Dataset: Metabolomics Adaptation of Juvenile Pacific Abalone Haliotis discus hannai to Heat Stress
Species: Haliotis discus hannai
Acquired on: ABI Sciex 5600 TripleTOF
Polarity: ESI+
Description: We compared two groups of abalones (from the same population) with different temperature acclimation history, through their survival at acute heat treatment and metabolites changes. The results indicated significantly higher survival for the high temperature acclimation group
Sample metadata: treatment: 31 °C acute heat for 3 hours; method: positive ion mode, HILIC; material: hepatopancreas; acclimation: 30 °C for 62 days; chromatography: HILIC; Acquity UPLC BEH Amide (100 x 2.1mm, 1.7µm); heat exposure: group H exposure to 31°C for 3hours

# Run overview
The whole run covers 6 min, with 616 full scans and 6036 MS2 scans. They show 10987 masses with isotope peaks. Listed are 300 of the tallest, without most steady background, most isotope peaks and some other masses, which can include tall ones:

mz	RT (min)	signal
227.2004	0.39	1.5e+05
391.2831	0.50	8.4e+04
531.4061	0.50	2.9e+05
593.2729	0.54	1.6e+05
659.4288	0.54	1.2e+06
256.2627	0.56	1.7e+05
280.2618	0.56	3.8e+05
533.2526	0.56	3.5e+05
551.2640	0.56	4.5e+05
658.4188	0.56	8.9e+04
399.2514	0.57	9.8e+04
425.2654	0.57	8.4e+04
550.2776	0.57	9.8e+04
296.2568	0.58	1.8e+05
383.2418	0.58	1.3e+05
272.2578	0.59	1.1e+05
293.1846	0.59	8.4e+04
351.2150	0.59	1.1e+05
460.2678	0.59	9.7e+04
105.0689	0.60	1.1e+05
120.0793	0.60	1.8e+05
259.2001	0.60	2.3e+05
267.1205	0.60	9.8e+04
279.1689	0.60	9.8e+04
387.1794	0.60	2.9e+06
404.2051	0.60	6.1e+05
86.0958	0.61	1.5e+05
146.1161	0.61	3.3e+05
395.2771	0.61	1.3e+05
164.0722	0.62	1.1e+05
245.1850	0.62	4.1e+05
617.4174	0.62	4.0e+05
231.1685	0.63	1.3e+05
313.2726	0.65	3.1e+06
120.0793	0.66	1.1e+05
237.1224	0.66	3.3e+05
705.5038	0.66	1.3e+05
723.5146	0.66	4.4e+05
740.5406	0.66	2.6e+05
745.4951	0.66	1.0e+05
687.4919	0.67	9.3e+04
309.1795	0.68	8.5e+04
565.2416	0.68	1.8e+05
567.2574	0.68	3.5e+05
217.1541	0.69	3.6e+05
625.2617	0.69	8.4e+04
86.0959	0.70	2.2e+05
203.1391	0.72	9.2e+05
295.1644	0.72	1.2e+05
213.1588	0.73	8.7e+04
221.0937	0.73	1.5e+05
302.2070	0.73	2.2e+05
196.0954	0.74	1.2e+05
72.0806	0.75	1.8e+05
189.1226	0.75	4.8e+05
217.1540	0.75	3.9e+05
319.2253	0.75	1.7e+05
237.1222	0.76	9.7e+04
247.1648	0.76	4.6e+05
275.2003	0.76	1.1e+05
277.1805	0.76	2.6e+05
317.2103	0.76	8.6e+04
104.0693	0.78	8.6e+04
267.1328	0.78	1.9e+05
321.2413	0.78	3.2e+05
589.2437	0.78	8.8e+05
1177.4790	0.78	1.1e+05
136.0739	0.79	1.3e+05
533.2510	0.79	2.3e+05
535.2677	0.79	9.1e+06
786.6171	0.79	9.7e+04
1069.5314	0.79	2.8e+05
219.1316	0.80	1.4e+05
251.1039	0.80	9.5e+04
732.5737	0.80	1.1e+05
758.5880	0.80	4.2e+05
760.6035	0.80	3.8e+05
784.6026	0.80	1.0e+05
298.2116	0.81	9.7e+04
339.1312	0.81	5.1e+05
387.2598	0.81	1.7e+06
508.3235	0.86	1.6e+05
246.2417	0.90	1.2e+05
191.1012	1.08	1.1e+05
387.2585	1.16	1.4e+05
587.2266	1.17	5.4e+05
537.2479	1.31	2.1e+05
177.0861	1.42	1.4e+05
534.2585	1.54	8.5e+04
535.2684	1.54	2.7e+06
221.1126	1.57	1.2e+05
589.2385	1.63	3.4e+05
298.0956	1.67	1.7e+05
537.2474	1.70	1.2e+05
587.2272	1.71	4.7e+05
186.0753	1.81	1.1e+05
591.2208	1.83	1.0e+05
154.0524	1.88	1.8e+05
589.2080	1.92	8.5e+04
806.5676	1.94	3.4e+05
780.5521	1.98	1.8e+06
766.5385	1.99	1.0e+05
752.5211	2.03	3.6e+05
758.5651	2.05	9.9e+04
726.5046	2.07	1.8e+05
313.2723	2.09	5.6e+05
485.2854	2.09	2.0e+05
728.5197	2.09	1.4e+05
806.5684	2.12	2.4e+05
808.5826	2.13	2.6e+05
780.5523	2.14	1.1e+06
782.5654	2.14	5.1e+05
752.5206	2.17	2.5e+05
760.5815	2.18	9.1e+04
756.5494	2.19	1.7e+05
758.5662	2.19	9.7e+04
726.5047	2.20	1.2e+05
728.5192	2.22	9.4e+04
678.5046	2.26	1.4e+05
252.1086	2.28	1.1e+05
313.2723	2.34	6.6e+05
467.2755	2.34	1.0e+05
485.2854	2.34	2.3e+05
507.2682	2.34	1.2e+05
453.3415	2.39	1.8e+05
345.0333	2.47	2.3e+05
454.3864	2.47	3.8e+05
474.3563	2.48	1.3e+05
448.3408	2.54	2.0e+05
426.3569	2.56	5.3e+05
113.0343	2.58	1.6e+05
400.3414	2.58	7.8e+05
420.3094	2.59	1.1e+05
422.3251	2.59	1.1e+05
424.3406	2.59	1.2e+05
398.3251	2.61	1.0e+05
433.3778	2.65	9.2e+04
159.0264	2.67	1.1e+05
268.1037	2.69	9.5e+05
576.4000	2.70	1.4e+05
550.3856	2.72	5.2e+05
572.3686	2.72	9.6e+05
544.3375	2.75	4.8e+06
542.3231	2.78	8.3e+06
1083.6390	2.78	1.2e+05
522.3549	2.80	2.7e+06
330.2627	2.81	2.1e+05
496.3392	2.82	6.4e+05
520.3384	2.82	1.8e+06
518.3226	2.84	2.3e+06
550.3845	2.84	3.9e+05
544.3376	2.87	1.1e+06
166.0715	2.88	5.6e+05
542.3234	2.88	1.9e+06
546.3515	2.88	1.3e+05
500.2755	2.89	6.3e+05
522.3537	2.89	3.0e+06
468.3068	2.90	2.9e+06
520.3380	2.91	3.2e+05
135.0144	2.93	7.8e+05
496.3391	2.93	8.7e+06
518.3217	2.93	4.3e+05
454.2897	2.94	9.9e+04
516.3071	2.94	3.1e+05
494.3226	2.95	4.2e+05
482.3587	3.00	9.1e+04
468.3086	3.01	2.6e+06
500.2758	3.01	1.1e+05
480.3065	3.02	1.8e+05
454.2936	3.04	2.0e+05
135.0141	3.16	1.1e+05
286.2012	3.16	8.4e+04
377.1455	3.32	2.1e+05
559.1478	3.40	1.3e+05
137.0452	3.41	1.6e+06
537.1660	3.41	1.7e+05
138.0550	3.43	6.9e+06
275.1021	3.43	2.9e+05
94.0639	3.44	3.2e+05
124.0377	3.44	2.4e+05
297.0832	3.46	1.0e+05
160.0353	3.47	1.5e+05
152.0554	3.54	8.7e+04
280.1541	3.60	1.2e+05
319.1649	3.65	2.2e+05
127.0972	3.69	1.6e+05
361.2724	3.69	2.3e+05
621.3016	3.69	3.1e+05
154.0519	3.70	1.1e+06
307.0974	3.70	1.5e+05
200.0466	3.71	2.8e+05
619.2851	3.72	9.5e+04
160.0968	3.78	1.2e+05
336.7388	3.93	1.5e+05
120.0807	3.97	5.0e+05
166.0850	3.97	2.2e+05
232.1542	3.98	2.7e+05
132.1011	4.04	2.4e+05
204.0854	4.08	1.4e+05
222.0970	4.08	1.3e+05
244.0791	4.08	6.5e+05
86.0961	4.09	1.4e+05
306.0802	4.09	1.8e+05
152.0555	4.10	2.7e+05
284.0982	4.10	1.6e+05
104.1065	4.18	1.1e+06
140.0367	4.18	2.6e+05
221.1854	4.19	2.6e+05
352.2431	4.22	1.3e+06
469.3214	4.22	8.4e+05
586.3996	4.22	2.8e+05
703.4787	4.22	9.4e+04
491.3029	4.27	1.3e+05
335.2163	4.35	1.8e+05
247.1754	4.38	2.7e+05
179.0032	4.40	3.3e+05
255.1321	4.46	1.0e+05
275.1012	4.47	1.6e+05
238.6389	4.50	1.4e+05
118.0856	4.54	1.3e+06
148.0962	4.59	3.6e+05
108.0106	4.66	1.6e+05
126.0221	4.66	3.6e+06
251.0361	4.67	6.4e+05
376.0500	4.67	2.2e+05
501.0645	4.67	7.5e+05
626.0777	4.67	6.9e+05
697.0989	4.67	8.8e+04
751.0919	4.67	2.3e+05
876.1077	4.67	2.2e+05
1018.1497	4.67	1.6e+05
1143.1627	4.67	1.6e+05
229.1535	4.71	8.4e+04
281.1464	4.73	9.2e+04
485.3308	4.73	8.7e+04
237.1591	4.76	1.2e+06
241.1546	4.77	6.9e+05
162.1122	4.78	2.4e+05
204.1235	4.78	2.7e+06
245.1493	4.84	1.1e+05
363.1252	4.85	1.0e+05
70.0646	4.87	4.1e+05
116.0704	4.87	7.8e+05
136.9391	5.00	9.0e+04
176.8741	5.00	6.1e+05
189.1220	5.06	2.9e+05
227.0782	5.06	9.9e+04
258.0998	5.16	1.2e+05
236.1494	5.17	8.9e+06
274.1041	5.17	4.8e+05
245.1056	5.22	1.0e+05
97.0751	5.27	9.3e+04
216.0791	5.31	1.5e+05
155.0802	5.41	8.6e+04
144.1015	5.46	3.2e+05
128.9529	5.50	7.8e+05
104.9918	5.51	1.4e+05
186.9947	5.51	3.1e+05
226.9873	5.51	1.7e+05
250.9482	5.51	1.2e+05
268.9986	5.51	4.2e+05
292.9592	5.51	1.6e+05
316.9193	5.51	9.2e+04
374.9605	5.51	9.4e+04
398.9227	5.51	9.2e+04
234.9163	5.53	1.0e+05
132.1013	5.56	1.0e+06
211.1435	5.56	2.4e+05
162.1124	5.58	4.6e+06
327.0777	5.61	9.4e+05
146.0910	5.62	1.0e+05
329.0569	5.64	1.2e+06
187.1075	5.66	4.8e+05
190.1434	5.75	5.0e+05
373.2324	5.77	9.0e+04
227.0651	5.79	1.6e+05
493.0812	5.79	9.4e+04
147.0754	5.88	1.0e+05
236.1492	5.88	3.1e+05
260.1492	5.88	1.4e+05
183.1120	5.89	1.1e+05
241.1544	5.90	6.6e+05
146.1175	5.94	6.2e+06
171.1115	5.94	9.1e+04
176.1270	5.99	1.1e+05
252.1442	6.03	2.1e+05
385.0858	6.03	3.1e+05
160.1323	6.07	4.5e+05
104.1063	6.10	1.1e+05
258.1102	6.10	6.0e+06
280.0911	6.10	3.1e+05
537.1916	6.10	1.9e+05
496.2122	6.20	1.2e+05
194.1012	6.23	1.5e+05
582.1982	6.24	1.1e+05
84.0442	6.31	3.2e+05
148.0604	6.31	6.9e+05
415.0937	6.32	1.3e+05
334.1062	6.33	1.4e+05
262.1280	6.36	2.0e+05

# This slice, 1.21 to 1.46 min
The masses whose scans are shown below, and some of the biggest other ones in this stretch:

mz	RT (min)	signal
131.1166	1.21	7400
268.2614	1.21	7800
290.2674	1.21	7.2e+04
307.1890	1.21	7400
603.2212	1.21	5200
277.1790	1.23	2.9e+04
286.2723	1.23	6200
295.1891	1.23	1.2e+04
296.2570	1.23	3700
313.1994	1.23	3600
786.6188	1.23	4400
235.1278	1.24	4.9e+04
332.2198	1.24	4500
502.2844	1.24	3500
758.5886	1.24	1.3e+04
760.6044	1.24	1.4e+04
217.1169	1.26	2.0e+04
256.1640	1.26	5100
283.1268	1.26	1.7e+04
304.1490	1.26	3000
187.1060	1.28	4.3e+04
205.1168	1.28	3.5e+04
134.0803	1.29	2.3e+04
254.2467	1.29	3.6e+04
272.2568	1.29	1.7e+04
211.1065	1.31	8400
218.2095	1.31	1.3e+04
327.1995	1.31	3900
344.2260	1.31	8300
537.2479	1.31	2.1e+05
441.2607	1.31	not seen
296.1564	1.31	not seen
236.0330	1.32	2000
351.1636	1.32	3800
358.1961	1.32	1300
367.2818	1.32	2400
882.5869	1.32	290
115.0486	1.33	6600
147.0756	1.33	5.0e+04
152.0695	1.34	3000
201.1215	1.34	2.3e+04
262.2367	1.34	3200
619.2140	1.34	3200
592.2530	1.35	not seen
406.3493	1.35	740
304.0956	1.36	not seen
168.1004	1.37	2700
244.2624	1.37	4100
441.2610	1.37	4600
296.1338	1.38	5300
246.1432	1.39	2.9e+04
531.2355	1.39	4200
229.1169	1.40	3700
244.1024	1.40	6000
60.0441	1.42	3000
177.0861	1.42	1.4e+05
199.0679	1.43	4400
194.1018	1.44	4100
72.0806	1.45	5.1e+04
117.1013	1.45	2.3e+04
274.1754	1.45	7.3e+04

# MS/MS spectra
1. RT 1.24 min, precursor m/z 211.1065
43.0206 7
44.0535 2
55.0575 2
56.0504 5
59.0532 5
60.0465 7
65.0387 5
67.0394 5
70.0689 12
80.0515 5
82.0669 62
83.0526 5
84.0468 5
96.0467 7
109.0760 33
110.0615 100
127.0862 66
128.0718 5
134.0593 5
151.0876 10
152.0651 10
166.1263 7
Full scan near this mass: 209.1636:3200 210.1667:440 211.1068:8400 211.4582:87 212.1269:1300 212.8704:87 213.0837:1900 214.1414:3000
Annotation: Tentative composition C10H15N2O3+. The call may need more than this one scan.
Assigned peaks: 56.0504 = C3H6N+; 65.0387 = C5H5+; 80.0515 = C5H6N+; 82.0669 = C5H8N+; 109.0760 = C6H9N2+; 110.0615 = C6H8NO+; 127.0862 = C6H11N2O+ (C4H4O2 lost); 128.0718 = C6H10NO2+ (C4H5NO lost); 151.0876 = C8H11N2O+ (C2H4O2 lost)

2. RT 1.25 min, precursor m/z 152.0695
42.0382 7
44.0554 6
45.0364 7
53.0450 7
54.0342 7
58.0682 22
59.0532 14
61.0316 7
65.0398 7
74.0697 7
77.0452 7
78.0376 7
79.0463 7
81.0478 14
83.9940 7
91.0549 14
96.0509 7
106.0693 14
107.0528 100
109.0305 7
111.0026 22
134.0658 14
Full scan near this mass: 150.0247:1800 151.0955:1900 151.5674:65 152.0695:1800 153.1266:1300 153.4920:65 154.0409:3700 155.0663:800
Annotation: Tentative composition C8H10NO2+. Much of the strong signal is not assigned to this ion.

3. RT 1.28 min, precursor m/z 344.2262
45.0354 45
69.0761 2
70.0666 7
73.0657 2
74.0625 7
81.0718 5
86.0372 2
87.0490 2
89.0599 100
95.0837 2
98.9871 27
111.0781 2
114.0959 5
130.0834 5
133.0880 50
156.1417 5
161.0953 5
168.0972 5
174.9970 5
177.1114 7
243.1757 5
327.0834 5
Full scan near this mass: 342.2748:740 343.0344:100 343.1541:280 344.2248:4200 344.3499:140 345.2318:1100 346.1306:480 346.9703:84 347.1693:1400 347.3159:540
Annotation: Likely heptaethylene glycol, OCCOCCOCCOCCOCCOCCOCCO (C14H30O8, [M+NH4]+). Likely class: Organooxygen compounds.
Assigned peaks: 45.0354 = C2H5O+; 81.0718 = C6H9+; 89.0599 = C4H9O2+; 133.0880 = C6H13O3+
Candidates for C14H30O8 [M+NH4]+, with the chance of each: heptaethylene glycol, OCCOCCOCCOCCOCCOCCOCCO 0.84; not listed 0.16

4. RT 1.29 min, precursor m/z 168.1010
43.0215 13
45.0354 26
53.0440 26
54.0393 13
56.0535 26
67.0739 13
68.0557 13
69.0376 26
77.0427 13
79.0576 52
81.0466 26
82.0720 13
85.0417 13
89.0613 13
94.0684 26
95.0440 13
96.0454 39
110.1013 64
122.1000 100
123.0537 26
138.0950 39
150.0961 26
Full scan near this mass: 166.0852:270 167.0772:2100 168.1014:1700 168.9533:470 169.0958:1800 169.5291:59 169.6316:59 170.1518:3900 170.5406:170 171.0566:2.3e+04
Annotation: Tentative composition C9H14NO2+. Much of the strong signal is not assigned to this ion.

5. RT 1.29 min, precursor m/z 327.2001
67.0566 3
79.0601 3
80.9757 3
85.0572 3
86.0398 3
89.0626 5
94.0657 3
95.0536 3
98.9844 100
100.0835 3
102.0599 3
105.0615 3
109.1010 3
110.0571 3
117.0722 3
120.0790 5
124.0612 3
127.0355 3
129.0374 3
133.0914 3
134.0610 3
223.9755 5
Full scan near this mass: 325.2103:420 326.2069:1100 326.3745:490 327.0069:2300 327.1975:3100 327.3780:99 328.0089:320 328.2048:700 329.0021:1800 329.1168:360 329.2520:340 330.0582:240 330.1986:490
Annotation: Appears at about the same time as scan 3, and the two masses fit one molecule, C14H30O8, as [M+NH4]+ there and [M+H]+ here. So this ion is probably C14H31O8+.

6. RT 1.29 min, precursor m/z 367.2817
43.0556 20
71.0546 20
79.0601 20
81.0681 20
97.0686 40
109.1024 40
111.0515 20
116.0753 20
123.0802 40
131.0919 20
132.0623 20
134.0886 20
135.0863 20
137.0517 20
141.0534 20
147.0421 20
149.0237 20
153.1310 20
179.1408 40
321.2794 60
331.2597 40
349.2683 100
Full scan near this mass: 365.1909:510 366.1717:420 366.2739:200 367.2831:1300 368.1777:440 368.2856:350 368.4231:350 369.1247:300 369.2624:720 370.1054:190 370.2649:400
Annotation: Mass differences fit CH2O2 to 321.2794. By mass alone: 109.1024 C8H13+, 43.0556 C3H7+. Formula: undetermined. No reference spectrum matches.

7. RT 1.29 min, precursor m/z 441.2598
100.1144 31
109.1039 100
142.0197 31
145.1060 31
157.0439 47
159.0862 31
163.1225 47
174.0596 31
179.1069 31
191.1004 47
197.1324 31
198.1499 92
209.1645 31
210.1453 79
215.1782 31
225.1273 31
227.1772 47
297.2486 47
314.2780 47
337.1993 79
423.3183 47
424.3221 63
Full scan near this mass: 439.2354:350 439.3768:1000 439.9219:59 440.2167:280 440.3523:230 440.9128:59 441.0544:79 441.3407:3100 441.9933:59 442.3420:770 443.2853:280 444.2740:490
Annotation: By mass alone: 100.1144 C6H14N+. Formula: undetermined. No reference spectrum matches.

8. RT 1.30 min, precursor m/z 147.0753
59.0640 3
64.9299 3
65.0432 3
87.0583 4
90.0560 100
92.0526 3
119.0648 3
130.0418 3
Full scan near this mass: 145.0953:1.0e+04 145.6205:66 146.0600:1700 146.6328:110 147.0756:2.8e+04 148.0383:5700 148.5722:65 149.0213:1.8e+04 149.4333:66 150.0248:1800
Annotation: Likely formula C5H10N2O3 ([M+H]+, ion C5H11N2O3+). Likely class: Carboxylic acids and derivatives.
Assigned peaks: 90.0560 = C3H8NO2+ (C2H3NO lost)
Candidates for C5H10N2O3 [M+H]+, with the chance of each: methyl 2-[(2-aminoacetyl)amino]acetate, COC(=O)CNC(=O)CN 0.13; Glycyl-Alanine, CC(NC(=O)CN)C(=O)O 0.06; not listed 0.81

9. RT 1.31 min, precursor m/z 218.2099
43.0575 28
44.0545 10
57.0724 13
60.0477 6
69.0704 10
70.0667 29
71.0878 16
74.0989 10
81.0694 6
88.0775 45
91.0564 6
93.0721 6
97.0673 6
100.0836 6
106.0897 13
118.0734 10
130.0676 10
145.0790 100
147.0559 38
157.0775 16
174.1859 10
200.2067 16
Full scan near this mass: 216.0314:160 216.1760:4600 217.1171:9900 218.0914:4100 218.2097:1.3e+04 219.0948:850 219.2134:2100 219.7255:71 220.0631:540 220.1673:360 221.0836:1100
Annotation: By mass alone: 174.1859 C10H24NO+. Formula: undetermined. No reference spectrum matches.

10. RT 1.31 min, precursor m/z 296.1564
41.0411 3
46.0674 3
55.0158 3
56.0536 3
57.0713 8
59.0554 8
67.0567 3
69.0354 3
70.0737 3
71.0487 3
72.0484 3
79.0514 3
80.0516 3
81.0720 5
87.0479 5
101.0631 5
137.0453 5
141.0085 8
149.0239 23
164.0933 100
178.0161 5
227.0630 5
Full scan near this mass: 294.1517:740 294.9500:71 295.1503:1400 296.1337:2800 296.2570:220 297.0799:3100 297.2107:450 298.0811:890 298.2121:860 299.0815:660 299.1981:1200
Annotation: Likely formula C12H23N3O4 ([M+Na]+, ion C12H23N3NaO4+). Likely class: Carboxylic acids and derivatives. This ion alone may not settle the call.
Assigned peaks: 57.0713 = C4H9+; 81.0720 = C6H9+; 149.0239 = C8H5O3+; 164.0933 = C6H14NO4+

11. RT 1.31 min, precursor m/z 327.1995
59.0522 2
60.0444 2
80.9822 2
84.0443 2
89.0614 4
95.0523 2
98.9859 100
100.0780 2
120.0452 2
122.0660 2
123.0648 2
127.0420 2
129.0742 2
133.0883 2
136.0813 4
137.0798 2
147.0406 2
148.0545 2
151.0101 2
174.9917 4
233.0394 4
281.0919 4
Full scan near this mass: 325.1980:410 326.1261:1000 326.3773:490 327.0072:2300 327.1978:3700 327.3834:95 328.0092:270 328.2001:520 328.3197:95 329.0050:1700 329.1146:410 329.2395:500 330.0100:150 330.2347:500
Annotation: Appears at about the same time as scan 3, and together they fit one molecule, C14H30O8, as [M+NH4]+ there and [M+H]+ here. The ion is then C14H31O8+.

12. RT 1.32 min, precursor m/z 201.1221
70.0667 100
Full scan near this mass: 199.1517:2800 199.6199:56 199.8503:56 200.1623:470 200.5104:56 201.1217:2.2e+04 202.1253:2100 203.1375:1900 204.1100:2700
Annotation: Composition C9H17N2O3+; not identified further.
Assigned peaks: 70.0667 = C4H8N+

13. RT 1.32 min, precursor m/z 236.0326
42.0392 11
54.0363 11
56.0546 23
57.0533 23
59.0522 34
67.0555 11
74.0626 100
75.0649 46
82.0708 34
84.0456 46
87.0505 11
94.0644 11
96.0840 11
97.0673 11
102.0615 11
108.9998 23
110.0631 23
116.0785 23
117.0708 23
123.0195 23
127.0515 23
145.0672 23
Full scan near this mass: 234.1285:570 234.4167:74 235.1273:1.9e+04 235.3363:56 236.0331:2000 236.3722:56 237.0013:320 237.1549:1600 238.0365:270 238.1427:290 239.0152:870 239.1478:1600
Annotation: By mass alone: 84.0456 C4H6NO+, 67.0555 C5H7+. Possible markers: 84.0456 (glutamate or glutamine fragment). Formula: undetermined. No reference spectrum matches.

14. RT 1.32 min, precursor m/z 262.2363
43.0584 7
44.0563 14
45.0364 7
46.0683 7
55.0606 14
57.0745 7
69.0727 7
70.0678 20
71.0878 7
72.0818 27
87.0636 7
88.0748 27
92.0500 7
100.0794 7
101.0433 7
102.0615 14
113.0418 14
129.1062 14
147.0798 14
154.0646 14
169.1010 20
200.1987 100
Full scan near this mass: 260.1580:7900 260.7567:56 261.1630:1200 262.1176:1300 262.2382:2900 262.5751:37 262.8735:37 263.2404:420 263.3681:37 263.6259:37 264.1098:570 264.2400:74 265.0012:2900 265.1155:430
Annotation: Tentative composition C14H32NO3+. The call may need more than this one scan. Much of the strong signal is not assigned to this ion.

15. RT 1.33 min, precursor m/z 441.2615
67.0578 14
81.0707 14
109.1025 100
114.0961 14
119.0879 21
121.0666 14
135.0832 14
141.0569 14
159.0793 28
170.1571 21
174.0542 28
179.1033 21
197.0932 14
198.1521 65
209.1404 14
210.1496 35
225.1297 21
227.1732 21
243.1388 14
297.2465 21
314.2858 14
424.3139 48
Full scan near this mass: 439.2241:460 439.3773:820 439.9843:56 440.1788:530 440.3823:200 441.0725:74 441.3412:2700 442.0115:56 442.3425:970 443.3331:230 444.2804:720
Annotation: By mass alone: 109.1025 C8H13+, 81.0707 C6H9+. Formula: undetermined. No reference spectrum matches.

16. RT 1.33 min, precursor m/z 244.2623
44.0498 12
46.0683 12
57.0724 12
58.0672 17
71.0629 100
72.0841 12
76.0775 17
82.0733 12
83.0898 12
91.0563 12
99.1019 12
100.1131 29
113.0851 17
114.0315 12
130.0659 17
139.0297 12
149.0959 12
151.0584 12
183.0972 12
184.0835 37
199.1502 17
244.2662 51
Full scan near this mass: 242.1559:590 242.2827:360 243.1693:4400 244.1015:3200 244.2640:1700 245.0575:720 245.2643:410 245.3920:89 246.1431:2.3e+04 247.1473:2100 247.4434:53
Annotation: By mass alone: 100.1131 C6H14N+, 44.0498 C2H6N+. Formula: undetermined. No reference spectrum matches. The spectrum may be mixed.

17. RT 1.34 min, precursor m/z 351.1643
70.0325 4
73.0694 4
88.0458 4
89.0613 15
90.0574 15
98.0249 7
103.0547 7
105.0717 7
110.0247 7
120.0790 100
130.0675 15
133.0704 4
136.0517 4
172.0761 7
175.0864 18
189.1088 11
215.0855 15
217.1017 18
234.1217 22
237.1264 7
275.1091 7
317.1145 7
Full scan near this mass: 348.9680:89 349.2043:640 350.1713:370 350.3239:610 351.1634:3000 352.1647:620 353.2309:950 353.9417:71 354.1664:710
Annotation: Tentative composition C16H23N4O5+.
Assigned peaks: 89.0613 = C4H9O2+; 98.0249 = C4H4NO2+; 103.0547 = C8H7+; 105.0717 = C8H9+; 110.0247 = C5H4NO2+; 130.0675 = C9H8N+; 172.0761 = C11H10NO+; 175.0864 = C10H11N2O+; 237.1264 = C12H17N2O3+
Candidates for C16H22N4O5 [M+H]+, with the chance of each: Phe-Asn-Ala, CC(NC(=O)C(CC(N)=O)NC(=O)C(N)Cc1ccccc1)C(=O)O 0.14; Asn-Phe-Ala, CC(NC(=O)C(Cc1ccccc1)NC(=O)C(N)CC(N)=O)C(=O)O 0.04; not listed 0.82

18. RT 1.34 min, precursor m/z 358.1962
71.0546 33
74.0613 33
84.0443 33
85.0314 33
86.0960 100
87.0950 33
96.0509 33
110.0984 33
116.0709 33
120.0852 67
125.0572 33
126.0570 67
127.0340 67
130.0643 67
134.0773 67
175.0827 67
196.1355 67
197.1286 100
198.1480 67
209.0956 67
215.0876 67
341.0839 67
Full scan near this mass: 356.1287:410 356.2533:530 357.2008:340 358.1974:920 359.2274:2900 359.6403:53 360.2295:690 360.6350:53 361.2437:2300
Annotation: Tentative composition C16H28N3O6+. The call may need more than this one scan.
Assigned peaks: 74.0613 = C3H8NO+; 84.0443 = C4H6NO+; 86.0960 = C5H12N+; 110.0984 = C7H12N+; 116.0709 = C5H10NO2+; 125.0572 = C2H9N2O4+; 126.0570 = C6H8NO2+; 196.1355 = C11H18NO2+; 197.1286 = C10H17N2O2+; 209.0956 = C10H13N2O3+

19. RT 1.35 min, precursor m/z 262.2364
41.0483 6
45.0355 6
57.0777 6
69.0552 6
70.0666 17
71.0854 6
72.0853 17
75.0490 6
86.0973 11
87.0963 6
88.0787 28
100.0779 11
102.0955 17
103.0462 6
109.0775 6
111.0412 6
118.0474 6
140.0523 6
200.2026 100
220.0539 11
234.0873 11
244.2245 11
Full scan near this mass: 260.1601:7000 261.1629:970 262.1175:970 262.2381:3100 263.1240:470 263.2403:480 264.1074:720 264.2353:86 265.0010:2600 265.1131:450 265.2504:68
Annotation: Tentative composition C14H32NO3+.
Assigned peaks: 70.0666 = C4H8N+; 71.0854 = C5H11+; 86.0973 = C5H12N+; 100.0779 = C5H10NO+; 200.2026 = C12H26NO+ (C2H6O2 lost)

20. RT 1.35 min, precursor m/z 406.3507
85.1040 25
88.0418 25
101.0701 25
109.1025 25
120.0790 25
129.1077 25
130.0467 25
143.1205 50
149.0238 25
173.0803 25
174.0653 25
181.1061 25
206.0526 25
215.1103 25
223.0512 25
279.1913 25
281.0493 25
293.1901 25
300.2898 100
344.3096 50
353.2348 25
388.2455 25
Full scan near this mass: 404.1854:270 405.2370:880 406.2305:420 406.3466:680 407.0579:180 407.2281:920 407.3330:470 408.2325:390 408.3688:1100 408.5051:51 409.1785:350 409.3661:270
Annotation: By mass alone: 143.1205 C7H15N2O+, 109.1025 C8H13+. Formula: undetermined. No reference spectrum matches.

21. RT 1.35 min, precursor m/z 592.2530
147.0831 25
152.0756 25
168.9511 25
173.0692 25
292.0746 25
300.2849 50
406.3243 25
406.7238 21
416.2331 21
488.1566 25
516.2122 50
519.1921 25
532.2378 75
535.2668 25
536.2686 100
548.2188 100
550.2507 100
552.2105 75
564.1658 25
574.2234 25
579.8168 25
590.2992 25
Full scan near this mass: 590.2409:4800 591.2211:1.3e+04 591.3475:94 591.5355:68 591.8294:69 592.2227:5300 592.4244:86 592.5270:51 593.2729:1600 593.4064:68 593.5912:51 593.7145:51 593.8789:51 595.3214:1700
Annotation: Mass differences fit C2H2O to 550.2507, C2H4O2 to 532.2378. Formula: undetermined. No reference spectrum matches.

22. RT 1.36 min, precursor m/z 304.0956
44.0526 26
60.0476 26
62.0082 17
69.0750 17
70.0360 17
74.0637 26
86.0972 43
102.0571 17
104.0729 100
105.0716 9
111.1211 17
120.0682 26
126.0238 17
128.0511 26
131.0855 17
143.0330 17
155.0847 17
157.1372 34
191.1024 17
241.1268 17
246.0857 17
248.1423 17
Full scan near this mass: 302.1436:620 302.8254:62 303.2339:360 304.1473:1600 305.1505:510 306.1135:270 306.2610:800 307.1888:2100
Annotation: By mass alone: 128.0511 C9H6N+, 105.0716 C8H9+, 104.0729 C4H10NO2+, 102.0571 C4H8NO2+, 86.0972 C5H12N+. Possible markers: 86.0972 (leucine or isoleucine immonium). Formula: undetermined. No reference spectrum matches.

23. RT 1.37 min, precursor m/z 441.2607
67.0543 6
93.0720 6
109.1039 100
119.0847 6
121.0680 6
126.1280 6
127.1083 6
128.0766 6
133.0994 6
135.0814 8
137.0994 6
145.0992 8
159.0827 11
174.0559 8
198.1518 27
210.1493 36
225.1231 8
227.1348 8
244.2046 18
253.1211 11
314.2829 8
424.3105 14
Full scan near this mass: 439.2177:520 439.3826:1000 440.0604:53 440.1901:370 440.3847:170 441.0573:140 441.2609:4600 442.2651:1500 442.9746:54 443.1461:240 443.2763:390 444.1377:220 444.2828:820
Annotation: By mass alone: 126.1280 C8H16N+, 93.0720 C7H9+. Formula: undetermined. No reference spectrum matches.

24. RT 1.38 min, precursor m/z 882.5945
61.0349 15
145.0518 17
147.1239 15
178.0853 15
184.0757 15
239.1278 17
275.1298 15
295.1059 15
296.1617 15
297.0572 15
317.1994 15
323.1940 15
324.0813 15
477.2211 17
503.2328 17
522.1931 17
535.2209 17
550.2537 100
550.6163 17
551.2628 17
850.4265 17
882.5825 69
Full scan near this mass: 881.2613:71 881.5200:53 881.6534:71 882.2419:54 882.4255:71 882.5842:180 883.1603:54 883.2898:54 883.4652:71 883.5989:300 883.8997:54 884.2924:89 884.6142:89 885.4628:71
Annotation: By mass alone: 147.1239 C5H15N4O+. Formula: undetermined. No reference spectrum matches.

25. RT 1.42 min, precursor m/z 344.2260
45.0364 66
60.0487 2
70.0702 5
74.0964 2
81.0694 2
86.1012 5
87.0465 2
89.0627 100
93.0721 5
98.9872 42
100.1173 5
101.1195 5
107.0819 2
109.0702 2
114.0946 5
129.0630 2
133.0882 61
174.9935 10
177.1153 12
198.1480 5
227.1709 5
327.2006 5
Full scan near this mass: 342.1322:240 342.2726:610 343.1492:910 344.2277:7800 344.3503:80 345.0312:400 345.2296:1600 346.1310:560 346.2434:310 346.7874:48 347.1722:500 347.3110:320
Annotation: Tentative composition C14H34NO8+. The call may need more than this one scan. Much of the strong signal is not assigned to this ion.

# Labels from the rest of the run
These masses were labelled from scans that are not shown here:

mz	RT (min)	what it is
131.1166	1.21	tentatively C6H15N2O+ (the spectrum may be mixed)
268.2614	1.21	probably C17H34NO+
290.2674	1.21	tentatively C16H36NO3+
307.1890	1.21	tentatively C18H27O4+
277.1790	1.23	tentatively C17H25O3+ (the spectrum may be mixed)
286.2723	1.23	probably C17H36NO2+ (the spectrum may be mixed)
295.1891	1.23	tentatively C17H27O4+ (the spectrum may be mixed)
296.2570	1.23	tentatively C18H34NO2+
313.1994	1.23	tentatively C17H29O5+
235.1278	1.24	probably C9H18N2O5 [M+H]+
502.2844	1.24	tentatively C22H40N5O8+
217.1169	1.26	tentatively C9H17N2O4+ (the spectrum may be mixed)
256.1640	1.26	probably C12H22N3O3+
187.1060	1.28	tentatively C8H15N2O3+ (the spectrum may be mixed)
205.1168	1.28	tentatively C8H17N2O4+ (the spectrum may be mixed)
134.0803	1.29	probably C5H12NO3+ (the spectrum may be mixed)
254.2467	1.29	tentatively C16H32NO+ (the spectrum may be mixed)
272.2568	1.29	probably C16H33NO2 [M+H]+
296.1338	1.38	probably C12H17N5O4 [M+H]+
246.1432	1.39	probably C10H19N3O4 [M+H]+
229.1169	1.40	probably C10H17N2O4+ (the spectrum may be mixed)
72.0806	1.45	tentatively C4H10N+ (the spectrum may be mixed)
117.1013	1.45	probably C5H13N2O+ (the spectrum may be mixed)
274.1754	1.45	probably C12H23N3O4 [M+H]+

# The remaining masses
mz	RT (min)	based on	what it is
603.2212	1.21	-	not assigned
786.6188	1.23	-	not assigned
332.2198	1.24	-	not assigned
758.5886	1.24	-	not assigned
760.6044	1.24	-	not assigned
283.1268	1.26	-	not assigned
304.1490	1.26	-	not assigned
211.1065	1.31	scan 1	tentatively C10H15N2O3+
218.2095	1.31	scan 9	not assigned
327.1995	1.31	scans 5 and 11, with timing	probably [M+H]+ of the molecule that gives 344.2260 (likely heptaethylene glycol), usually a lab contaminant
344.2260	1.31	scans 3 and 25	likely heptaethylene glycol, C14H30O8 [M+NH4]+, usually a lab contaminant
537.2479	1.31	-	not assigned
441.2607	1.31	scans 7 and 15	not assigned
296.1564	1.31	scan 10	probably C12H23N3O4 [M+Na]+ (not in the survey scan, so doubtful)
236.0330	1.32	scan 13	not assigned
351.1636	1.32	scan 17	tentatively C16H23N4O5+
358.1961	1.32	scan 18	tentatively C16H28N3O6+
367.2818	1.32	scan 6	not assigned
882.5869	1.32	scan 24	not assigned
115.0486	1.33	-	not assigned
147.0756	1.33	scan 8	probably C5H10N2O3 [M+H]+
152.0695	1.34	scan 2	tentatively C8H10NO2+ (the spectrum may be mixed)
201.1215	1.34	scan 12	C9H17N2O3+
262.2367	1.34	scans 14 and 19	tentatively C14H32NO3+ (the spectrum may be mixed)
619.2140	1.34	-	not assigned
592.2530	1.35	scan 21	not assigned
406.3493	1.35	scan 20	not assigned
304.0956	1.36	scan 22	not assigned
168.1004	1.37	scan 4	tentatively C9H14NO2+ (the spectrum may be mixed)
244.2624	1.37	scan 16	not assigned
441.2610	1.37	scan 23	not assigned
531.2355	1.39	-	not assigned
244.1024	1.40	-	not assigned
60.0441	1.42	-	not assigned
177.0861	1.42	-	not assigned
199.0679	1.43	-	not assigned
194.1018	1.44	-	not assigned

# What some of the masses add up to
- At 1.31 min, 2 masses probably come from one molecule, likely heptaethylene glycol (C14H30O8), usually a lab contaminant: 344.2260 [M+NH4]+ and 327.1995 [M+H]+.